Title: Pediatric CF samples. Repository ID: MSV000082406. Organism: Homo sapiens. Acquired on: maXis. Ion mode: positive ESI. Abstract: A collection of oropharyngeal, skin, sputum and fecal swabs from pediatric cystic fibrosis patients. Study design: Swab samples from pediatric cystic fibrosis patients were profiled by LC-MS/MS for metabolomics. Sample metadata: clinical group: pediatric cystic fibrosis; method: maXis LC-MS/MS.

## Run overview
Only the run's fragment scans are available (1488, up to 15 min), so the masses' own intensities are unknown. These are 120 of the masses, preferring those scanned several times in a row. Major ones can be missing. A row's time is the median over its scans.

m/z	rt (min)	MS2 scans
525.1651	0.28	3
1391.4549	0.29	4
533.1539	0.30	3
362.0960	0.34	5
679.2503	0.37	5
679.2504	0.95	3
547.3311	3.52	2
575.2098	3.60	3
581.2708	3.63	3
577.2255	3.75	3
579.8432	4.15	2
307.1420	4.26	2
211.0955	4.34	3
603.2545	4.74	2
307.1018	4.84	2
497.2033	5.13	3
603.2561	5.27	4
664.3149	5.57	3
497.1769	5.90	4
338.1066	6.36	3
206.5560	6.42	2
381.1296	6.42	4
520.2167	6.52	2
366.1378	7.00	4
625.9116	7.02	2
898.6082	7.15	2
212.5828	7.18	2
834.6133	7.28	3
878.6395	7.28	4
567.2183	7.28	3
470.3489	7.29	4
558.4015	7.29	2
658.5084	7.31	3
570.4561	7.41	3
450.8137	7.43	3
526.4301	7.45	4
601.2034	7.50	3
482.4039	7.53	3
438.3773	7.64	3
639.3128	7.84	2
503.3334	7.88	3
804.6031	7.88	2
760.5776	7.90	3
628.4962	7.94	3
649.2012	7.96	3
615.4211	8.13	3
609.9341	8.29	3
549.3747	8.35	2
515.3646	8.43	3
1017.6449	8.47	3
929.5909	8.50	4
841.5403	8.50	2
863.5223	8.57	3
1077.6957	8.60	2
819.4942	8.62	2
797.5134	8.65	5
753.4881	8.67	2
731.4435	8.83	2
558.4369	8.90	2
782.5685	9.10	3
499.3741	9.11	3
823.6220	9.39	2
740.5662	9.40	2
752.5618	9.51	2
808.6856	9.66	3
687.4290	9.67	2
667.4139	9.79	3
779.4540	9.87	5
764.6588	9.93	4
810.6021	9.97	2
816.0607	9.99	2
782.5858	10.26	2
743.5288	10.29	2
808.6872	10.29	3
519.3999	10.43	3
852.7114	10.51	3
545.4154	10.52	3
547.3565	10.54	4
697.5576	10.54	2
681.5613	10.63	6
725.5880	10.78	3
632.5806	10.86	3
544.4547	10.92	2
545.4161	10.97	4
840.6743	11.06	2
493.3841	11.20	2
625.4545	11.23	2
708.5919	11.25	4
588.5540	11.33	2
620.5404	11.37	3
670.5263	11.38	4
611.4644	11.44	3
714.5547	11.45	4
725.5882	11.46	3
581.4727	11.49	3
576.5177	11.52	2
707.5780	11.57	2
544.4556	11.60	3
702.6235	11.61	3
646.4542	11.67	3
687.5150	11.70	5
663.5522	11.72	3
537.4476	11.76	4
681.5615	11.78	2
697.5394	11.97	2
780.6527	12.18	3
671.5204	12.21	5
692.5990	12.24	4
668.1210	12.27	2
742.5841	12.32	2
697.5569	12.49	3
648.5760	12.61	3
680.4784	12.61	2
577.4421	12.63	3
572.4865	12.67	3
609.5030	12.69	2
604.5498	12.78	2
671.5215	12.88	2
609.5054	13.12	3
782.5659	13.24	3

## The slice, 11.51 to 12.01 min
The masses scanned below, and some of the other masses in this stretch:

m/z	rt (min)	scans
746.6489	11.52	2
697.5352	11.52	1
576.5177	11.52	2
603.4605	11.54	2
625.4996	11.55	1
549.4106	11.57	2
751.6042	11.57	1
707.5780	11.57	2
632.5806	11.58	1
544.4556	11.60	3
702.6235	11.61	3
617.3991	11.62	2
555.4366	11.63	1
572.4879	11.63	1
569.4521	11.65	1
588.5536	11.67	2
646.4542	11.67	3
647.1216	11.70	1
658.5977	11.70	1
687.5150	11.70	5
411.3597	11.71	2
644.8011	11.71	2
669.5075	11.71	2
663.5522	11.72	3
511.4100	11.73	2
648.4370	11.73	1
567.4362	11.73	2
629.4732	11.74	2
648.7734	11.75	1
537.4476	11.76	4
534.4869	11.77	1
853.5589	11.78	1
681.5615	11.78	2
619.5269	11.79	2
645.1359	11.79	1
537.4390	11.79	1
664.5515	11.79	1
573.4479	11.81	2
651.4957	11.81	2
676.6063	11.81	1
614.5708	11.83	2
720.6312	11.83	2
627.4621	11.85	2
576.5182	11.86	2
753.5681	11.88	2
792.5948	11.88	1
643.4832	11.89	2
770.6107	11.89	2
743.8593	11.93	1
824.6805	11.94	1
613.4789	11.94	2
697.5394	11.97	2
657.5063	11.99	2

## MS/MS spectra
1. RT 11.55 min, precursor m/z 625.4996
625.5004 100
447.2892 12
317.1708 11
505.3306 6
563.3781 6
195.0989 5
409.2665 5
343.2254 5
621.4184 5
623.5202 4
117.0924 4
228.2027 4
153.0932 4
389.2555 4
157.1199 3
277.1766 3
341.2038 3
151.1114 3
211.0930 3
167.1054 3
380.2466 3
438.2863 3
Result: Ion formula probably C35H70NaO7+. This ion alone may not settle the call.

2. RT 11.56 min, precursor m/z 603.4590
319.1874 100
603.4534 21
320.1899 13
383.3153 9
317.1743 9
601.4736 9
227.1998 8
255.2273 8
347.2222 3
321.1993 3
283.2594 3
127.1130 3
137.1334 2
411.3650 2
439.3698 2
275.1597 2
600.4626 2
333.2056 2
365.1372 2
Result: Ion formula probably C35H64NaO6+. (p = 0.56).
Chance of each structure for C35H64O6 [M+Na]+: Longifolicin, CCCCCCCCCCCCCCC(O)C1CCC(C(O)CCC(O)CCCCCCCC2=CC(C)OC2=O)O1 4%; Murisolin, CCCCCCCCCCCCC(O)C1CCC(C(O)CCCCCCCCCCC(O)CC2=CC(C)OC2=O)O1 4%; Corossoline, CCCCCCCCCCCCC(O)C1CCC(C(O)CCCCC(O)CCCCCCCC2=CC(C)OC2=O)O1 3%; not listed 89%
Peaks: 603.4534 C35H64NaO6+ precursor; 383.3153 C23H43O4+; 319.1874 C17H28NaO4+; 227.1998 C14H27O2+

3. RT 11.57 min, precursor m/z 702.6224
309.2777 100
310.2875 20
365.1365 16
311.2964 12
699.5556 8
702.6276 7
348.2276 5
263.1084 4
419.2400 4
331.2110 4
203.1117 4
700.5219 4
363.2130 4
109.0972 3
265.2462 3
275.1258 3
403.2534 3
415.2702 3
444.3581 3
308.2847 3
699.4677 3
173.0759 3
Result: Ion formula probably C41H84NO7+. (p = 0.55).
Peaks: 702.6276 C41H84NO7+ precursor; 331.2110 C17H31O6+; 309.2777 C20H37O2+

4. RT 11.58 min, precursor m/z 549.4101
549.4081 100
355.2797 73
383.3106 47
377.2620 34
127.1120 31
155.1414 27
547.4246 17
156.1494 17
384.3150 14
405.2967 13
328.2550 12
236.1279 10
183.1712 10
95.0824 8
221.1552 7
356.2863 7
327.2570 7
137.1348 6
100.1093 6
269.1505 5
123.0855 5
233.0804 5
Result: Ion C31H58NaO6+, likely [M+Na]+ of C31H58O6; structure open. This scan alone may not settle the call. (p = 0.74).
Peaks: 549.4081 C31H58NaO6+ precursor; 405.2967 C23H42NaO4+; 383.3106 C21H44NaO4+; 355.2797 C19H40NaO4+; 127.1120 C8H15O+

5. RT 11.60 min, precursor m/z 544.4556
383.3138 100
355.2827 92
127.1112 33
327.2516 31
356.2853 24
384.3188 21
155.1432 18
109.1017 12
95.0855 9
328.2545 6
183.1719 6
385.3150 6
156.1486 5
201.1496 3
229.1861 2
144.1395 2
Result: Comes out with scan 4, and together they fit one molecule, C31H58O6, as [M+Na]+ there and [M+NH4]+ here. The ion is then C31H62NO6+.
Peaks: 383.3138 C23H43O4+; 355.2827 C21H39O4+; 327.2516 C19H35O4+; 155.1432 C10H19O+; 127.1112 C8H15O+; 109.1017 C8H13+; 95.0855 C7H11+

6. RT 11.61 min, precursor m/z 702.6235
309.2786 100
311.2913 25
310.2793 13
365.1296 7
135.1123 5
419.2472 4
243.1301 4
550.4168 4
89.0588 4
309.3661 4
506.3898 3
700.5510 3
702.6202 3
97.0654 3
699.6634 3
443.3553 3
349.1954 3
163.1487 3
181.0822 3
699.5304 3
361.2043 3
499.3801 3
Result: Ion formula probably C41H84NO7+. (p = 0.55).
Peaks: 702.6202 C41H84NO7+ precursor; 309.2786 C20H37O2+

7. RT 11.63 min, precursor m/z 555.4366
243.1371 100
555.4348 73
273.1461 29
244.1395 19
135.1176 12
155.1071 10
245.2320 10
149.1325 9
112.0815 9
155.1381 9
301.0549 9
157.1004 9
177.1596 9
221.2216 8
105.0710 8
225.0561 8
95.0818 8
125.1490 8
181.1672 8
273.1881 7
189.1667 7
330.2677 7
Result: Ion formula probably C31H59N2O6+. This scan alone may not settle the call. (p = 0.80).
Chance of each structure for C31H58N2O6 [M+H]+: CCCCCCCCCCCCCCCC(=O)NC(CCC(=O)NCCCCCC(=O)O)C(=O)OC(C)(C)C 15%; CCCCCCCCCCCCCCCC(=O)NC(CCC(=O)NC(CCCC)C(=O)O)C(=O)OC(C)(C)C 12%; not listed 73%
Peaks: 555.4348 C31H59N2O6+ precursor; 243.1371 C16H19O2+; 177.1596 C8H21N2O2+; 157.1004 C12H13+; 155.1071 C9H15O2+; 149.1325 C11H17+

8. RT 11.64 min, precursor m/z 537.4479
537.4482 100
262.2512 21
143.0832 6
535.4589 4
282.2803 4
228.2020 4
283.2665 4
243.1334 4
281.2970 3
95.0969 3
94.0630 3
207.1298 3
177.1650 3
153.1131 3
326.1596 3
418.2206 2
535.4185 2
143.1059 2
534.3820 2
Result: The ion is C31H62NaO5+. This ion alone may not settle the call.

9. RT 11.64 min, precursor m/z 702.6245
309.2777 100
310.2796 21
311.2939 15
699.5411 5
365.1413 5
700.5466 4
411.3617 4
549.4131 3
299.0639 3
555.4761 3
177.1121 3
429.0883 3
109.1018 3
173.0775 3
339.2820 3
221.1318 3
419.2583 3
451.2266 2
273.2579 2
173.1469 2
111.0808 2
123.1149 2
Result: Ion formula probably C41H84NO7+. (p = 0.55).
Peaks: 311.2939 C20H39O2+; 309.2777 C20H37O2+

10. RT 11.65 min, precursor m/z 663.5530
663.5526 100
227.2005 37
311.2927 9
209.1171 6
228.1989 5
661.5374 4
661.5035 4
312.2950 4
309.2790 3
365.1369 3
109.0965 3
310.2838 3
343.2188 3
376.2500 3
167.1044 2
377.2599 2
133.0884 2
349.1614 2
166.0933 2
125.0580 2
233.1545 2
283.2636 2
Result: Ion formula probably C41H75O6+. (p = 0.81).
Peaks: 663.5526 C41H75O6+ precursor; 311.2927 C20H39O2+; 309.2790 C20H37O2+; 283.2636 C18H35O2+; 227.2005 C14H27O2+; 209.1171 C12H17O3+

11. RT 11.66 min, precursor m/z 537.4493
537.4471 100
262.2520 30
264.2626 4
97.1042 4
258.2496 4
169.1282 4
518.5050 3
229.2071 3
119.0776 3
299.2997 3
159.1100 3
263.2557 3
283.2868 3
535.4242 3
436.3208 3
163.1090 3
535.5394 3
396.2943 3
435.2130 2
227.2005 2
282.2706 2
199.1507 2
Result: Ion formula probably C31H62NaO5+. This ion alone may not settle the call.

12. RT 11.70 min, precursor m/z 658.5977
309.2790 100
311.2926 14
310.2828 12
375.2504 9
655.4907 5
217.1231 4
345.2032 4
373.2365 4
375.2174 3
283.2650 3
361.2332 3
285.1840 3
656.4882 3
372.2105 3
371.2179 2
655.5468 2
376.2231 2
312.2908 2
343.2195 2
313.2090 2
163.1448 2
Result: Ion formula probably C39H80NO6+. (p = 0.59).
Chance of each structure for C39H76O6 [M+NH4]+: CCCCCCCCC=CCCCCCCCC(=O)OCCOCCOCCOCCOCCCCCCCCCCCCC (in silico) 15%; not listed 85%
Peaks: 311.2926 C20H39O2+; 309.2790 C20H37O2+

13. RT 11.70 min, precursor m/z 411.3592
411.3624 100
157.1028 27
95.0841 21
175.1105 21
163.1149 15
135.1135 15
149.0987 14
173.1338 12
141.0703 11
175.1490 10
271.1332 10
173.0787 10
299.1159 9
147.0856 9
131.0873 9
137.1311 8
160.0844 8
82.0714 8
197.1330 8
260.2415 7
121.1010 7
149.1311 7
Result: The ion is C29H47O+. This scan alone may not settle the call.

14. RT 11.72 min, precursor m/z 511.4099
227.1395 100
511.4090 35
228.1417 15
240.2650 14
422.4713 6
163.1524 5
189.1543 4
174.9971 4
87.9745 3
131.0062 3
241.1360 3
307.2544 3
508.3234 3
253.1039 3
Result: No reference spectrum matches. Ranked ion formulas (unconfirmed): C29H55N2O5+, score 0.09.

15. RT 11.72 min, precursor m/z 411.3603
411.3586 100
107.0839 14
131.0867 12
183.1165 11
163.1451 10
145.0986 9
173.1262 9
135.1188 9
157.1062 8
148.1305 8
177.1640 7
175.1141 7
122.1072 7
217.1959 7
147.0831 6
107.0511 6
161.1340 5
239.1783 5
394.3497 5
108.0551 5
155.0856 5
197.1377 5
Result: Ion formula probably C29H47O+. This scan alone may not settle the call.

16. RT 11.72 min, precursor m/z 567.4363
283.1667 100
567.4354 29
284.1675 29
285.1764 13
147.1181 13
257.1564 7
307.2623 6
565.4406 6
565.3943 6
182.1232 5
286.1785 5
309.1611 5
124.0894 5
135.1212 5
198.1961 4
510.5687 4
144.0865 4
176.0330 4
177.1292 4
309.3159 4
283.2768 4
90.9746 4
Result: Ion formula probably C37H59O4+. This scan alone may not settle the call.

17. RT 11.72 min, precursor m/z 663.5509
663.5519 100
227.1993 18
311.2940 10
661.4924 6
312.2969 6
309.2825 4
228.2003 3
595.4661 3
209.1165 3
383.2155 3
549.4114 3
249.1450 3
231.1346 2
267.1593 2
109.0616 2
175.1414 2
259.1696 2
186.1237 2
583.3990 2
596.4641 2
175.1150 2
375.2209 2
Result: Ion formula probably C41H75O6+. This scan alone may not settle the call.

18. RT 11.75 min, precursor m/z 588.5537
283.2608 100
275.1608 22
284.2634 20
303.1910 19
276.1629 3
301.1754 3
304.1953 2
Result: Tentatively 2-[2-(2-tridecoxyethoxy)ethoxy]ethyl hexadecanoate, CCCCCCCCCCCCCCCC(=O)OCCOCCOCCOCCCCCCCCCCCCC or a related isomer (C35H70O5, [M+NH4]+). (p = 0.51).
Peaks: 283.2608 C18H35O2+

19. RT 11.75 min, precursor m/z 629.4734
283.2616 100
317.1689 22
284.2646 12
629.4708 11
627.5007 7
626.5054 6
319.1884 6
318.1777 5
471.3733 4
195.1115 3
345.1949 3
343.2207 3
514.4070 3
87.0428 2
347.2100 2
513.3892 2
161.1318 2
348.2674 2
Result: Ion formula probably C39H65O6+. This scan alone may not settle the call. (p = 0.80).
Peaks: 629.4708 C39H65O6+ precursor; 319.1884 C19H27O4+; 283.2616 C18H35O2+

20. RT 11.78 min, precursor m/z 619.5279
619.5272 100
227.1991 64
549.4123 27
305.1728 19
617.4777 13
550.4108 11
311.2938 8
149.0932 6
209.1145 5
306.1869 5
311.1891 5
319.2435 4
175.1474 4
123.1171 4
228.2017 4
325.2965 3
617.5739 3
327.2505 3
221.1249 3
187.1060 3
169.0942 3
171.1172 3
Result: Ion formula probably C39H71O5+. (p = 0.57).
Peaks: 619.5272 C39H71O5+ precursor; 327.2505 C19H35O4+; 311.2938 C20H39O2+; 305.1728 C18H25O4+; 227.1991 C14H27O2+; 175.1474 C13H19+; 171.1172 C13H15+; 123.1171 C9H15+

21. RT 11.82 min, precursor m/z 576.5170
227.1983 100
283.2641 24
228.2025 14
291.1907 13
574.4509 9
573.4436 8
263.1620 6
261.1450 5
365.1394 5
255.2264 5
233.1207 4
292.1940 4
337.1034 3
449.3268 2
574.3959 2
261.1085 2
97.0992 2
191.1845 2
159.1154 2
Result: Ion formula probably C33H70NO6+. This scan alone may not settle the call.

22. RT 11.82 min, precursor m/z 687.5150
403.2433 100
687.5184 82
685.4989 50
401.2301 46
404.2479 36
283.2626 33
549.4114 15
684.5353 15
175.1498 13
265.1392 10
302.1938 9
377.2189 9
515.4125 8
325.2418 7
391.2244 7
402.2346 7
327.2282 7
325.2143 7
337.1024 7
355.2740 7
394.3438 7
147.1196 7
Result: Ion formula probably C40H72NaO7+. This ion alone may not settle the call. (p = 0.59).
Peaks: 687.5184 C40H72NaO7+ precursor; 403.2433 C22H36NaO5+; 401.2301 C22H34NaO5+; 327.2282 C20H32NaO2+; 283.2626 C18H35O2+; 265.1392 C13H22NaO4+

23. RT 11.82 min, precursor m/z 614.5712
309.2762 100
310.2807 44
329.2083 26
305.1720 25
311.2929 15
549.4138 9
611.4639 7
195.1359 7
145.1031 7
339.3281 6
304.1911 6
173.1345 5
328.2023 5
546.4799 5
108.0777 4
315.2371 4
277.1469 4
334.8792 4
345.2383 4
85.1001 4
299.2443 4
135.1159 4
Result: Ion formula probably C37H76NO5+. This scan alone may not settle the call.

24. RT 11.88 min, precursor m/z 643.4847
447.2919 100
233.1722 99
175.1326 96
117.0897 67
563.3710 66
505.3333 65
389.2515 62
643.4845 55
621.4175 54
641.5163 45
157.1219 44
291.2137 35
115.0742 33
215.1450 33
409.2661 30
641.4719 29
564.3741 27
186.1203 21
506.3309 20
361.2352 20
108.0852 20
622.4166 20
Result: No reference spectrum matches. No formula scored well. Low-mass fragments fit 157.1219 C9H17O2+.

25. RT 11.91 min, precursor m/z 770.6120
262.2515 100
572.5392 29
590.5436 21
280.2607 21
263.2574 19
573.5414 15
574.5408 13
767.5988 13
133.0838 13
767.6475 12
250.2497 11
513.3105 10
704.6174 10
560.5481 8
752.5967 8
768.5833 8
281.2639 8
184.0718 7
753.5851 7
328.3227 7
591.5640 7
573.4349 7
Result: Ion C44H84NO9+, likely [M+H]+ of C44H83NO9; structure open. (p = 0.96). Class: Sphingolipids.
Peaks: 753.5851 C44H81O9+ (loss of NH3); 574.5408 C34H72NO5+; 573.5414 C35H73O5+; 573.4349 C32H61O8+; 572.5392 C38H70NO2+; 262.2515 C18H32N+

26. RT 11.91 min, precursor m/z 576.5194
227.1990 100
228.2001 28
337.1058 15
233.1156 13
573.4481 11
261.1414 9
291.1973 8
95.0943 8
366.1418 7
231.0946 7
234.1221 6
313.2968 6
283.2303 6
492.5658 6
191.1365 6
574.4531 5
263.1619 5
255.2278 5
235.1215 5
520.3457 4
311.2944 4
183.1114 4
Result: Ion C33H70NO6+, likely [M+NH4]+ of C33H66O6; structure open. (p = 0.87). Class: Fatty Acyls. This scan alone may not settle the call.
Chance of each structure for C33H66O6 [M+NH4]+: 2-[2-[2-(2-tridecoxyethoxy)ethoxy]ethoxy]ethyl dodecanoate, CCCCCCCCCCCCCOCCOCCOCCOCCOC(=O)CCCCCCCCCCC 41%; not listed 59%
Peaks: 311.2944 C20H39O2+; 227.1990 C14H27O2+

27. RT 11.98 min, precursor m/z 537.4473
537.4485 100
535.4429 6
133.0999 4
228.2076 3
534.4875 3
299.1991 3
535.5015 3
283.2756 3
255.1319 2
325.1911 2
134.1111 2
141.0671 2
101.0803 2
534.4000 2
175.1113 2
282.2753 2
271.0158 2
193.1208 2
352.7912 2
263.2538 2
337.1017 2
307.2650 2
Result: Ion formula probably C31H62NaO5+. This ion alone may not settle the call.

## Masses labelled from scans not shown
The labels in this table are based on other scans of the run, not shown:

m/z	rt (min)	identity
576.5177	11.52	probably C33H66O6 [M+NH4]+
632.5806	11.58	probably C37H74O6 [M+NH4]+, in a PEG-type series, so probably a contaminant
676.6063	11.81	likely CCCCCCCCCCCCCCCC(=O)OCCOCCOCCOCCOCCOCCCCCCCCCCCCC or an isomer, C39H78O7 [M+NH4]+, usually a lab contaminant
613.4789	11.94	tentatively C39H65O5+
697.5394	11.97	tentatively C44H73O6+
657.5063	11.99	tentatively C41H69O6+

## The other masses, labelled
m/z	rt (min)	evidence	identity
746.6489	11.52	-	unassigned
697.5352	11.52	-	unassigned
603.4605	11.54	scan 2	tentatively C35H64NaO6+
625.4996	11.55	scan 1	tentatively C35H70NaO7+
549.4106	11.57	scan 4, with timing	probably [M+Na]+ of the molecule that gives 544.4556 (C31H58O6)
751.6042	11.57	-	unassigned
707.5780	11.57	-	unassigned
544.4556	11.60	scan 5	probably C31H58O6 [M+NH4]+
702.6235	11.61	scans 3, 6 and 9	tentatively C41H84NO7+
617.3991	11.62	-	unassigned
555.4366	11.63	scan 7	tentatively C31H59N2O6+
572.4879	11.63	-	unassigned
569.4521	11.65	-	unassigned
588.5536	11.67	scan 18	tentatively 2-[2-(2-tridecoxyethoxy)ethoxy]ethyl hexadecanoate or an isomer, C35H70O5 [M+NH4]+, usually a lab contaminant
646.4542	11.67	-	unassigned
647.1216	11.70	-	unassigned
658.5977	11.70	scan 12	tentatively C39H80NO6+
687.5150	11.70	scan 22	tentatively C40H72NaO7+
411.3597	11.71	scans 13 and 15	probably C29H47O+
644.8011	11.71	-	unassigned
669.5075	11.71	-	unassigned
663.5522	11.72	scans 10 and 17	tentatively C41H75O6+
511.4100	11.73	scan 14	unassigned
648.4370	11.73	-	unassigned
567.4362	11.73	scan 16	tentatively C37H59O4+
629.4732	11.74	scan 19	tentatively C39H65O6+
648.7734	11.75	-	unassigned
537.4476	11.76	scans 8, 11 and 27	probably C31H62NaO5+
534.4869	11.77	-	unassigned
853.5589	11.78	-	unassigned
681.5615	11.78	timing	probably [M+Na]+ of the molecule that gives 676.6063 (C39H78O7), usually a lab contaminant
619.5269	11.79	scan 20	tentatively C39H71O5+
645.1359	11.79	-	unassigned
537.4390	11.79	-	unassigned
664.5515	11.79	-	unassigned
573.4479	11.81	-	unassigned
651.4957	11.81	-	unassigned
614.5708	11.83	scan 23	tentatively C37H76NO5+
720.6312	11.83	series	probably a PEG-type polymer or detergent, one of a series 44.026 Da apart in neutral mass
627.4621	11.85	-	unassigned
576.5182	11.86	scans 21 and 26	probably C33H66O6 [M+NH4]+
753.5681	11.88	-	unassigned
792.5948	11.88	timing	probably [M+Na]+ of the molecule that gives 770.6107 (C44H83NO9)
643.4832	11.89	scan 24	unassigned
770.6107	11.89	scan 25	probably C44H83NO9 [M+H]+
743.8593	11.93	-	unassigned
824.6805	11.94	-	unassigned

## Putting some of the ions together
- At 11.60 min, 2 masses probably come from one molecule, C31H58O6: 544.4556 [M+NH4]+ and 549.4106 [M+Na]+.
- At 11.81 min, 2 masses probably come from one molecule, likely CCCCCCCCCCCCCCCC(=O)OCCOCCOCCOCCOCCOCCCCCCCCCCCCC or an isomer (C39H78O7), usually a lab contaminant: 676.6063 [M+NH4]+ and 681.5615 [M+Na]+.
- At 11.89 min, 2 masses probably come from one molecule, C44H83NO9: 770.6107 [M+H]+ and 792.5948 [M+Na]+.